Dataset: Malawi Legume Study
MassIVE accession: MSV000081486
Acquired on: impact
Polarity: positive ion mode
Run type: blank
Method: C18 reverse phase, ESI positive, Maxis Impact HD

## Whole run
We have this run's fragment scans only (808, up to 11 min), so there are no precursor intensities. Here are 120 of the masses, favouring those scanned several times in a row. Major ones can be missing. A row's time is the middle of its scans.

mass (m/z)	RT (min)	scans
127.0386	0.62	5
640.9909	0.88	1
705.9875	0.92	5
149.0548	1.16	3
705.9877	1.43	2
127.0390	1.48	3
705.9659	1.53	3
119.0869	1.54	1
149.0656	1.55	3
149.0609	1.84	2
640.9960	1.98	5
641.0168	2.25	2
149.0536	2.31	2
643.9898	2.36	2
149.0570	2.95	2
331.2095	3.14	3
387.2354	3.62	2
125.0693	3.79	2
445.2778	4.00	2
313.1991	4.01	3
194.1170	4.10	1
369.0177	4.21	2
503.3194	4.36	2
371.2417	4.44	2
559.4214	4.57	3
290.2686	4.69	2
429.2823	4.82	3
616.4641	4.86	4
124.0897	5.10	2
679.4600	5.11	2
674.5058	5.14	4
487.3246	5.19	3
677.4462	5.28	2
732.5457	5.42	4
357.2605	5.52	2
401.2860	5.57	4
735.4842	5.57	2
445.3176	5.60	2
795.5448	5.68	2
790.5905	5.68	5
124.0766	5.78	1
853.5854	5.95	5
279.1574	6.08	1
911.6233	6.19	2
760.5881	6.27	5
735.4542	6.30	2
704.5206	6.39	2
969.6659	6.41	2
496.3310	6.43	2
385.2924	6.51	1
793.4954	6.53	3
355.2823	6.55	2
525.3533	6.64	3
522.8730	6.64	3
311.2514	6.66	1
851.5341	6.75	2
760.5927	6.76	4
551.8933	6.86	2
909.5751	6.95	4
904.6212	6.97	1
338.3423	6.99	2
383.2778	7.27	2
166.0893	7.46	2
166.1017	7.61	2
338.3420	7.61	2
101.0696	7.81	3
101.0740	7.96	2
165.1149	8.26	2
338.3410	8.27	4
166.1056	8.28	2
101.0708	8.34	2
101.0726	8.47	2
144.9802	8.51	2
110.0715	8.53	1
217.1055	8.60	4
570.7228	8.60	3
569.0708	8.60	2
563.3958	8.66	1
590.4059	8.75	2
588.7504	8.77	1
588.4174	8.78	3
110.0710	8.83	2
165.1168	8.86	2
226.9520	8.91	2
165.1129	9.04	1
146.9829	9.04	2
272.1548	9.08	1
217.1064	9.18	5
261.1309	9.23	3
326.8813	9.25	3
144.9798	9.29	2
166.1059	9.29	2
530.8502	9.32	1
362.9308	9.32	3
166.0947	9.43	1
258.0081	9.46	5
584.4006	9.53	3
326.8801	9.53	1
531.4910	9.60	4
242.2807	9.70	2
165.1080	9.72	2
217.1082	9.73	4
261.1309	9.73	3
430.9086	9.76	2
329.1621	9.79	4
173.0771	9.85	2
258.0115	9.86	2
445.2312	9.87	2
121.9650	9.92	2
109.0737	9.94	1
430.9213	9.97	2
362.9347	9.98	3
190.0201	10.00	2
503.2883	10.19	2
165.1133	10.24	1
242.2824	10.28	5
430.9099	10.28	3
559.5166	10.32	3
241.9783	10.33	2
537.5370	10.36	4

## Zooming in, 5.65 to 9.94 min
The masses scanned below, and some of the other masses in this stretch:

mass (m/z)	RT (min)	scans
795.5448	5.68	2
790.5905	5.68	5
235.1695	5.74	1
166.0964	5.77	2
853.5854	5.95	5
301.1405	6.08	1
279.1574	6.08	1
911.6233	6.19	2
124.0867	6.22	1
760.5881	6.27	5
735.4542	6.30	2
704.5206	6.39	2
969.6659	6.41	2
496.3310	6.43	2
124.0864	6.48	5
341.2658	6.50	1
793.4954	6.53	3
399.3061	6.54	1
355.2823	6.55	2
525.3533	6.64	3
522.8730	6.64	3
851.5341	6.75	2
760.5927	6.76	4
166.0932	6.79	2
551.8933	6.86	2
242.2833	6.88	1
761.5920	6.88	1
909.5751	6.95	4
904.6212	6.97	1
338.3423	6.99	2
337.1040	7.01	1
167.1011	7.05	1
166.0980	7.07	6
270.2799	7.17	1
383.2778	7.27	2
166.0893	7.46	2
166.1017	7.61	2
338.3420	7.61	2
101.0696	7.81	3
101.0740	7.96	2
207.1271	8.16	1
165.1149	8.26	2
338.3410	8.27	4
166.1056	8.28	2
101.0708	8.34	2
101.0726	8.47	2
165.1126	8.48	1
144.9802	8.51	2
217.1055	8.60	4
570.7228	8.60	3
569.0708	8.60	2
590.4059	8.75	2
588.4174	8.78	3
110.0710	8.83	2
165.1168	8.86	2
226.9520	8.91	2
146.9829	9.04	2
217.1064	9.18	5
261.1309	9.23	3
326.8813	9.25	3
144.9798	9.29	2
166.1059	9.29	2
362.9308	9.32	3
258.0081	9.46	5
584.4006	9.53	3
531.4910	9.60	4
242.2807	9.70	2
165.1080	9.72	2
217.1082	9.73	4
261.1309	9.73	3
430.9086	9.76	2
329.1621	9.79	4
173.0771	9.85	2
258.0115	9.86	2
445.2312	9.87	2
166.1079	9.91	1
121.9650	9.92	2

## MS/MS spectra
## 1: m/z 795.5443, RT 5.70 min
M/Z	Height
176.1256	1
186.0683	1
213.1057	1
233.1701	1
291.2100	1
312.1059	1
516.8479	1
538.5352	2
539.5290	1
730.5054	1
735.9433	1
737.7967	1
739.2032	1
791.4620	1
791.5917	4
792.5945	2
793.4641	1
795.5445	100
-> Tentative composition C39H80NaO14+. Another ion of the same compound would help confirm this.

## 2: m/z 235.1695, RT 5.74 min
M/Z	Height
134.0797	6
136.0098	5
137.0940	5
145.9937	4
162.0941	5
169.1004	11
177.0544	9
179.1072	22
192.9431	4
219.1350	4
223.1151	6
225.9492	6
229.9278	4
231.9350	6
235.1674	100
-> C15H23O2+; most likely C15H22O2 as [M+H]+. No structure assigned.

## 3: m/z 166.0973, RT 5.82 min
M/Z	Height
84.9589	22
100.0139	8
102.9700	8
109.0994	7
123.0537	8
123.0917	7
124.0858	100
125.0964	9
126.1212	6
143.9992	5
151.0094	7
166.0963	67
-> C8H12N3O+; most likely C8H11N3O as [M+H]+. No structure assigned. This scan alone may not settle the call. Confidence 0.77.
Possible structures for C8H11N3O [M+H]+ (probability): N-(4,6-dimethylpyrimidin-2-yl)acetamide, CC(=O)Nc1nc(C)cc(C)n1: 27% | other: 73%
Peak assignments: 166.0963: C8H12N3O+ (precursor) | 124.0858: C6H10N3+ (C2H2O lost) | 123.0917: C7H11N2+ (HNCO lost)

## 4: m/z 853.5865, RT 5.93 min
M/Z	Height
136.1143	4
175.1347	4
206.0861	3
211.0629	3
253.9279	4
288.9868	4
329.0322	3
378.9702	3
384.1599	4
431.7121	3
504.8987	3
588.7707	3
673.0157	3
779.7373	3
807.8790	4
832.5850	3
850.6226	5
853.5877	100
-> Ion formula C42H86NaO15+; adduct and structure open. Another ion of the same compound would help confirm this.

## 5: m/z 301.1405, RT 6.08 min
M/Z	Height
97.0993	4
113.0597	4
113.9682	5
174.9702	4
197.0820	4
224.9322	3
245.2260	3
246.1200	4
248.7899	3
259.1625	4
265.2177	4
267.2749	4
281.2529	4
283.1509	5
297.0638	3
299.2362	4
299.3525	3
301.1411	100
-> Tentative composition C16H22NaO4+. This scan alone may not settle the call.

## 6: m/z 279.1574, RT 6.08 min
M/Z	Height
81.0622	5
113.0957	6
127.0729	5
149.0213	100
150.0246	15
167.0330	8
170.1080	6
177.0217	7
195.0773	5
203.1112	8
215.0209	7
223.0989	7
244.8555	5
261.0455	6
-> Ion formula C16H23O4+; adduct and structure open. This scan alone may not settle the call. Much of the strong signal is not assigned to this ion.

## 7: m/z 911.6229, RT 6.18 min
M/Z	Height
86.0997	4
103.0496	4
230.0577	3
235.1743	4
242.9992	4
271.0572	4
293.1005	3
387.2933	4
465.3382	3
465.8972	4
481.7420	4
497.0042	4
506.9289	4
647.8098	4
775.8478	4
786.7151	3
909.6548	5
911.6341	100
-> Tentative composition C45H92NaO16+. Another ion of the same compound would help confirm this.

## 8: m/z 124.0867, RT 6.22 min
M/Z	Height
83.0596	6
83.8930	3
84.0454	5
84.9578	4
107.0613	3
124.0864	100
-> Ion formula C6H10N3+; adduct and structure open.

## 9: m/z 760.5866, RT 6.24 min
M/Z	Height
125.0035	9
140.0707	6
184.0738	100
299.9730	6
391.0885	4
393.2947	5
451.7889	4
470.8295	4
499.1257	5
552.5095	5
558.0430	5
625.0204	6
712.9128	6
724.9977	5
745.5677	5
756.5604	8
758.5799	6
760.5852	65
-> Lipid: PC 34:1 (C42H82NO8P, [M+H]+). Only the total of carbons and double bonds is known.
Peak assignments: 184.0738: C5H15NO4P+ | 140.0707: C7H10NO2+

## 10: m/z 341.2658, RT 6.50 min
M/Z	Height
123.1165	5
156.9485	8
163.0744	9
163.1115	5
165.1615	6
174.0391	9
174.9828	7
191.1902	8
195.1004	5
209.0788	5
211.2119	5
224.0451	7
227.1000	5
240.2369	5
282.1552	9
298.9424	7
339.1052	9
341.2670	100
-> Tentative composition C20H37O4+. This scan alone may not settle the call.

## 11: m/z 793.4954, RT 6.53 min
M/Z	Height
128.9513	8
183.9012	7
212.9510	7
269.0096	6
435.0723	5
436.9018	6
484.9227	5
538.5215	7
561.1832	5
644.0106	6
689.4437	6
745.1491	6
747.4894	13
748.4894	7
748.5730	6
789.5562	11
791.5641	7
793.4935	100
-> Tentative composition C42H75NaO10P+. Another ion of the same compound would help confirm this.

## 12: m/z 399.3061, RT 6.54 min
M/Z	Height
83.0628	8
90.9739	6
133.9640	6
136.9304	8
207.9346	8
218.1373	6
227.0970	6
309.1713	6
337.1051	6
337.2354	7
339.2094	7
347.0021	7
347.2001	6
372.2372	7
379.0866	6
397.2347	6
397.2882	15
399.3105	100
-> Tentative composition C21H44NaO5+. Another ion of the same compound would help confirm this.

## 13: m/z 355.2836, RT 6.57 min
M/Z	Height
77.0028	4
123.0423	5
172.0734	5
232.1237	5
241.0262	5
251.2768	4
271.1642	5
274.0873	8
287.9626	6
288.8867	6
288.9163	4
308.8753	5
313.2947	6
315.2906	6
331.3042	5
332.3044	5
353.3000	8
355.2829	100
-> Ion formula C21H39O4+; adduct and structure open. This scan alone may not settle the call.

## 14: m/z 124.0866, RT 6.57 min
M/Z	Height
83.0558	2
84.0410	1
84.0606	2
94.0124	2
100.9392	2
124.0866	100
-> Ion formula C6H10N3+; adduct and structure open. This scan alone may not settle the call.

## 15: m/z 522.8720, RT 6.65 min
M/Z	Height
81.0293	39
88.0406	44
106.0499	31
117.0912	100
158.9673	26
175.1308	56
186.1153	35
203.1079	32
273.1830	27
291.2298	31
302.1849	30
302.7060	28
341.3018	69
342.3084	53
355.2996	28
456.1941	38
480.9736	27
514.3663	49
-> By mass alone: 106.0499 C3H8NO3+, 88.0406 C3H6NO2+.

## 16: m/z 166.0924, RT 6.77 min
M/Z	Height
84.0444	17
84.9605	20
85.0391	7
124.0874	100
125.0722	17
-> Unknown.

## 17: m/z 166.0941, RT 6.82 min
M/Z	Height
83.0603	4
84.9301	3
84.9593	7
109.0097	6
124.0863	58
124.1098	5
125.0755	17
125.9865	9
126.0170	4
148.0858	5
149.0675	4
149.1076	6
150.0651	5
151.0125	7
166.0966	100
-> Tentative formulas, best first: C6H13N3NaO+ 0.11. By mass alone: 83.0603 C4H7N2+.

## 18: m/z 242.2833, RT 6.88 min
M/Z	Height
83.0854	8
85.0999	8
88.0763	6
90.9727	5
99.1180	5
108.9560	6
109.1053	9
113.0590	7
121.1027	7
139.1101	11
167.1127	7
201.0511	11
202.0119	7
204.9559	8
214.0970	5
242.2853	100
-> Tentative composition C16H36N+. This scan alone may not settle the call.

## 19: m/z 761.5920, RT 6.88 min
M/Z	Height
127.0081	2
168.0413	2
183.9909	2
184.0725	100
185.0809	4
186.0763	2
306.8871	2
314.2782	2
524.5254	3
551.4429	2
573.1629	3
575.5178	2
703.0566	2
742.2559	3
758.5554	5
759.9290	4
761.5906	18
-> Probably PC 34:1, C42H82NO8P, as [M+H]+. The selected precursor is its M+1 isotope peak. Confidence 0.73.

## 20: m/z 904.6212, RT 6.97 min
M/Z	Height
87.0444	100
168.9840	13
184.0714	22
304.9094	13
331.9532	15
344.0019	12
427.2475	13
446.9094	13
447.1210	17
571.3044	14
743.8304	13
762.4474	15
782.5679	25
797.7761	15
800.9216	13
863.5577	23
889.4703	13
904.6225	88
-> By mass alone: 87.0444 C4H7O2+.

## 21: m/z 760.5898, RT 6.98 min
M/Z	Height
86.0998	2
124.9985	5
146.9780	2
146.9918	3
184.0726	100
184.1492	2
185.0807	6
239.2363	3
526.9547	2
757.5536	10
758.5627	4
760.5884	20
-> C42H83NO8P+; most likely C42H82NO8P as [M+H]+. No structure assigned. Confidence 0.92. Likely class: Glycerophospholipids.
Peak assignments: 760.5884: C42H83NO8P+ (precursor) | 185.0807: C9H13O4+ | 184.0726: C5H15NO4P+

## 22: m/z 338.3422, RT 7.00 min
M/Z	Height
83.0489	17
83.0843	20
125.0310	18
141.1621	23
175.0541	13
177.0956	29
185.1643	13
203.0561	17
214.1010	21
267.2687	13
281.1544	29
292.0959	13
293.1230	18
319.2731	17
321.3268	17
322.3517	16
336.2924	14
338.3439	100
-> Ion formula C22H44NO+; adduct and structure open. This scan alone may not settle the call.

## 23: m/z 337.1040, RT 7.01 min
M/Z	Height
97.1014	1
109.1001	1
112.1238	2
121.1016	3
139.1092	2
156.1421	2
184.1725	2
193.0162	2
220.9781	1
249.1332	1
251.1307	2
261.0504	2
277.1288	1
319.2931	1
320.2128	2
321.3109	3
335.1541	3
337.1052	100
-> Tentative composition C18H18NaO5+. This scan alone may not settle the call.

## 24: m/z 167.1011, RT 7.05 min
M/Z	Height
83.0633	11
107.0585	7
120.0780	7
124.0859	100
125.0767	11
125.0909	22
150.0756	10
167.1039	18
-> C8H12N3O+; most likely C8H11N3O as [M+H]+. No structure assigned. The selected precursor is its M+1 isotope peak. Confidence 0.92.

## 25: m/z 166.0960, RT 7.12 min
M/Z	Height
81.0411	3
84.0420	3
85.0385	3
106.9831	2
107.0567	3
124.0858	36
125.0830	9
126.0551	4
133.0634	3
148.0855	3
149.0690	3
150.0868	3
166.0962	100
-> Tentative formulas, best first: C6H13N3NaO+ 0.25. Mass differences fit C2H2O to 124.0858. By mass alone: 85.0385 C3H5N2O+.

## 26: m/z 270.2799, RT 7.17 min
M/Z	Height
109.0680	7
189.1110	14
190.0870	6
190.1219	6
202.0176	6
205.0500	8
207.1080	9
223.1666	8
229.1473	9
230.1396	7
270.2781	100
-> Tentative composition C17H36NO+. This scan alone may not settle the call.

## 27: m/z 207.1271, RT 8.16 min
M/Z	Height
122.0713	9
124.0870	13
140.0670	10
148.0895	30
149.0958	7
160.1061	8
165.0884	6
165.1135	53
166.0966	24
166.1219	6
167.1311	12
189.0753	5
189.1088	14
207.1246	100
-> Ion formula C10H15N4O+; adduct and structure open. Confidence 0.92.
Peak assignments: 207.1246: C10H15N4O+ (precursor) | 166.0966: C8H12N3O+ (C2H3N lost) | 165.1135: C8H13N4+ (C2H2O lost) | 124.0870: C6H10N3+ (C4H5NO lost) | 122.0713: C6H8N3+ (C4H7NO lost)

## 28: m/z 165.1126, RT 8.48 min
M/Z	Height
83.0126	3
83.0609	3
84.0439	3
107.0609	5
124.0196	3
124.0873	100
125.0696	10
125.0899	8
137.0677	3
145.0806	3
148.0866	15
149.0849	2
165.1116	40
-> Ion formula C8H13N4+; adduct and structure open. Confidence 1.00.
Peak assignments: 165.1116: C8H13N4+ (precursor) | 148.0866: C8H10N3+ (NH3 lost) | 124.0873: C6H10N3+ (C2H3N lost) | 107.0609: C6H7N2+ (C2H6N2 lost)

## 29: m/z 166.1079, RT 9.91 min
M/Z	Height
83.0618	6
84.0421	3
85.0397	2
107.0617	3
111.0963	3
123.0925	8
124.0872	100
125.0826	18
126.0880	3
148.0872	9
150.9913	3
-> C7H12N5+; most likely C7H11N5 as [M+H]+. No structure assigned. Confidence 0.94.
Possible structures for C7H11N5 [M+H]+ (probability): 2-(4,6-dimethylpyrimidin-2-yl)guanidine, Cc1cc(C)nc(N=C(N)N)n1: 21% | 2-(2,6-dimethylpyrimidin-4-yl)guanidine, Cc1cc(N=C(N)N)nc(C)n1: 8% | other: 71%
Peak assignments: 125.0826: C5H9N4+ (C2H3N lost) | 124.0872: C6H10N3+ (CH2N2 lost)

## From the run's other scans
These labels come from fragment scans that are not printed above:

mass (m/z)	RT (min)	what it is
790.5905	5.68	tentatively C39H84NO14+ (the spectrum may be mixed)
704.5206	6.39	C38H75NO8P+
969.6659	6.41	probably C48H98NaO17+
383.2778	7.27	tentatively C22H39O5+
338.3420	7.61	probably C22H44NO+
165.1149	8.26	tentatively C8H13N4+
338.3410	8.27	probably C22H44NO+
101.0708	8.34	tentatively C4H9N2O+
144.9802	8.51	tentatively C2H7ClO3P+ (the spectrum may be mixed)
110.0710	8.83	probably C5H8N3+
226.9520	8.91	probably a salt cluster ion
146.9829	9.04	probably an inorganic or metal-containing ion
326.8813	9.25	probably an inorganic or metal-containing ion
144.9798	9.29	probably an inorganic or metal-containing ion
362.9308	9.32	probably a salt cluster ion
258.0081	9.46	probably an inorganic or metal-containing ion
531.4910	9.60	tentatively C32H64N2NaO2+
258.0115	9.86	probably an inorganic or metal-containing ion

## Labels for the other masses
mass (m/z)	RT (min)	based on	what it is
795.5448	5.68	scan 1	tentatively C39H80NaO14+
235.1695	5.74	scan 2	probably C15H22O2 [M+H]+
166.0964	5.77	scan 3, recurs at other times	probably C8H11N3O [M+H]+ (perhaps background, or a peak's tail)
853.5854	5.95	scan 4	probably C42H86NaO15+
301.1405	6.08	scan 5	tentatively C16H22NaO4+
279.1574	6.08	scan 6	probably C16H23O4+ (the spectrum may be mixed)
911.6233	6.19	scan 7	tentatively C45H92NaO16+
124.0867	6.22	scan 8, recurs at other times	probably C6H10N3+ (perhaps background, or a peak's tail)
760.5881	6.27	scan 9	PC 34:1, C42H82NO8P [M+H]+
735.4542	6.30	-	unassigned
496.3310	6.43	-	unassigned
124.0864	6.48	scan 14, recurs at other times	probably C6H10N3+ (perhaps background, or a peak's tail)
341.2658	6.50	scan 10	tentatively C20H37O4+
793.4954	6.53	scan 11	tentatively C42H75NaO10P+
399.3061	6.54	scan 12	tentatively C21H44NaO5+
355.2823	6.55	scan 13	probably C21H39O4+
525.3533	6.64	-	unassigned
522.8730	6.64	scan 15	unassigned
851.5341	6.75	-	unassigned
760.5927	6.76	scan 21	probably C42H82NO8P [M+H]+
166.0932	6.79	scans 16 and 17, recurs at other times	unassigned (perhaps background, or a peak's tail)
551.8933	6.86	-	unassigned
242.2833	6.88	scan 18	tentatively C16H36N+
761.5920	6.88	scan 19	perhaps an isotope peak of C42H83NO8P+
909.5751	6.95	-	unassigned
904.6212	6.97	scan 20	unassigned
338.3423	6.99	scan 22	probably C22H44NO+
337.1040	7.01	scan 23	tentatively C18H18NaO5+
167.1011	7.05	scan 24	perhaps an isotope peak of C8H12N3O+
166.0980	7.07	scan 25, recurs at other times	unassigned (perhaps background, or a peak's tail)
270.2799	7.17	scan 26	tentatively C17H36NO+
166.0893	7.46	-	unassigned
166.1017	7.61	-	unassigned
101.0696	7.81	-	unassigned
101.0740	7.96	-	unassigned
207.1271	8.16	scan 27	C10H15N4O+
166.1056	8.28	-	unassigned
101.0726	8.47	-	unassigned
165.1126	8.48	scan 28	C8H13N4+
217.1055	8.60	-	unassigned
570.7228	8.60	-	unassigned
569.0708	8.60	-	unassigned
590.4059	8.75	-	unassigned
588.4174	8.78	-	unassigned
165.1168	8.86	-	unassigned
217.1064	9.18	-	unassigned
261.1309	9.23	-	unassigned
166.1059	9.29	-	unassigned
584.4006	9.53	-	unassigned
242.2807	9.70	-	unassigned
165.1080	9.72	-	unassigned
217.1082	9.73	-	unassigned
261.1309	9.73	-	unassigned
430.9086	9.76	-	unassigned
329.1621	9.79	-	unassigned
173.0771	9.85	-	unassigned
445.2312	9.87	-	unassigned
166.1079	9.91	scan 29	probably C7H11N5 [M+H]+
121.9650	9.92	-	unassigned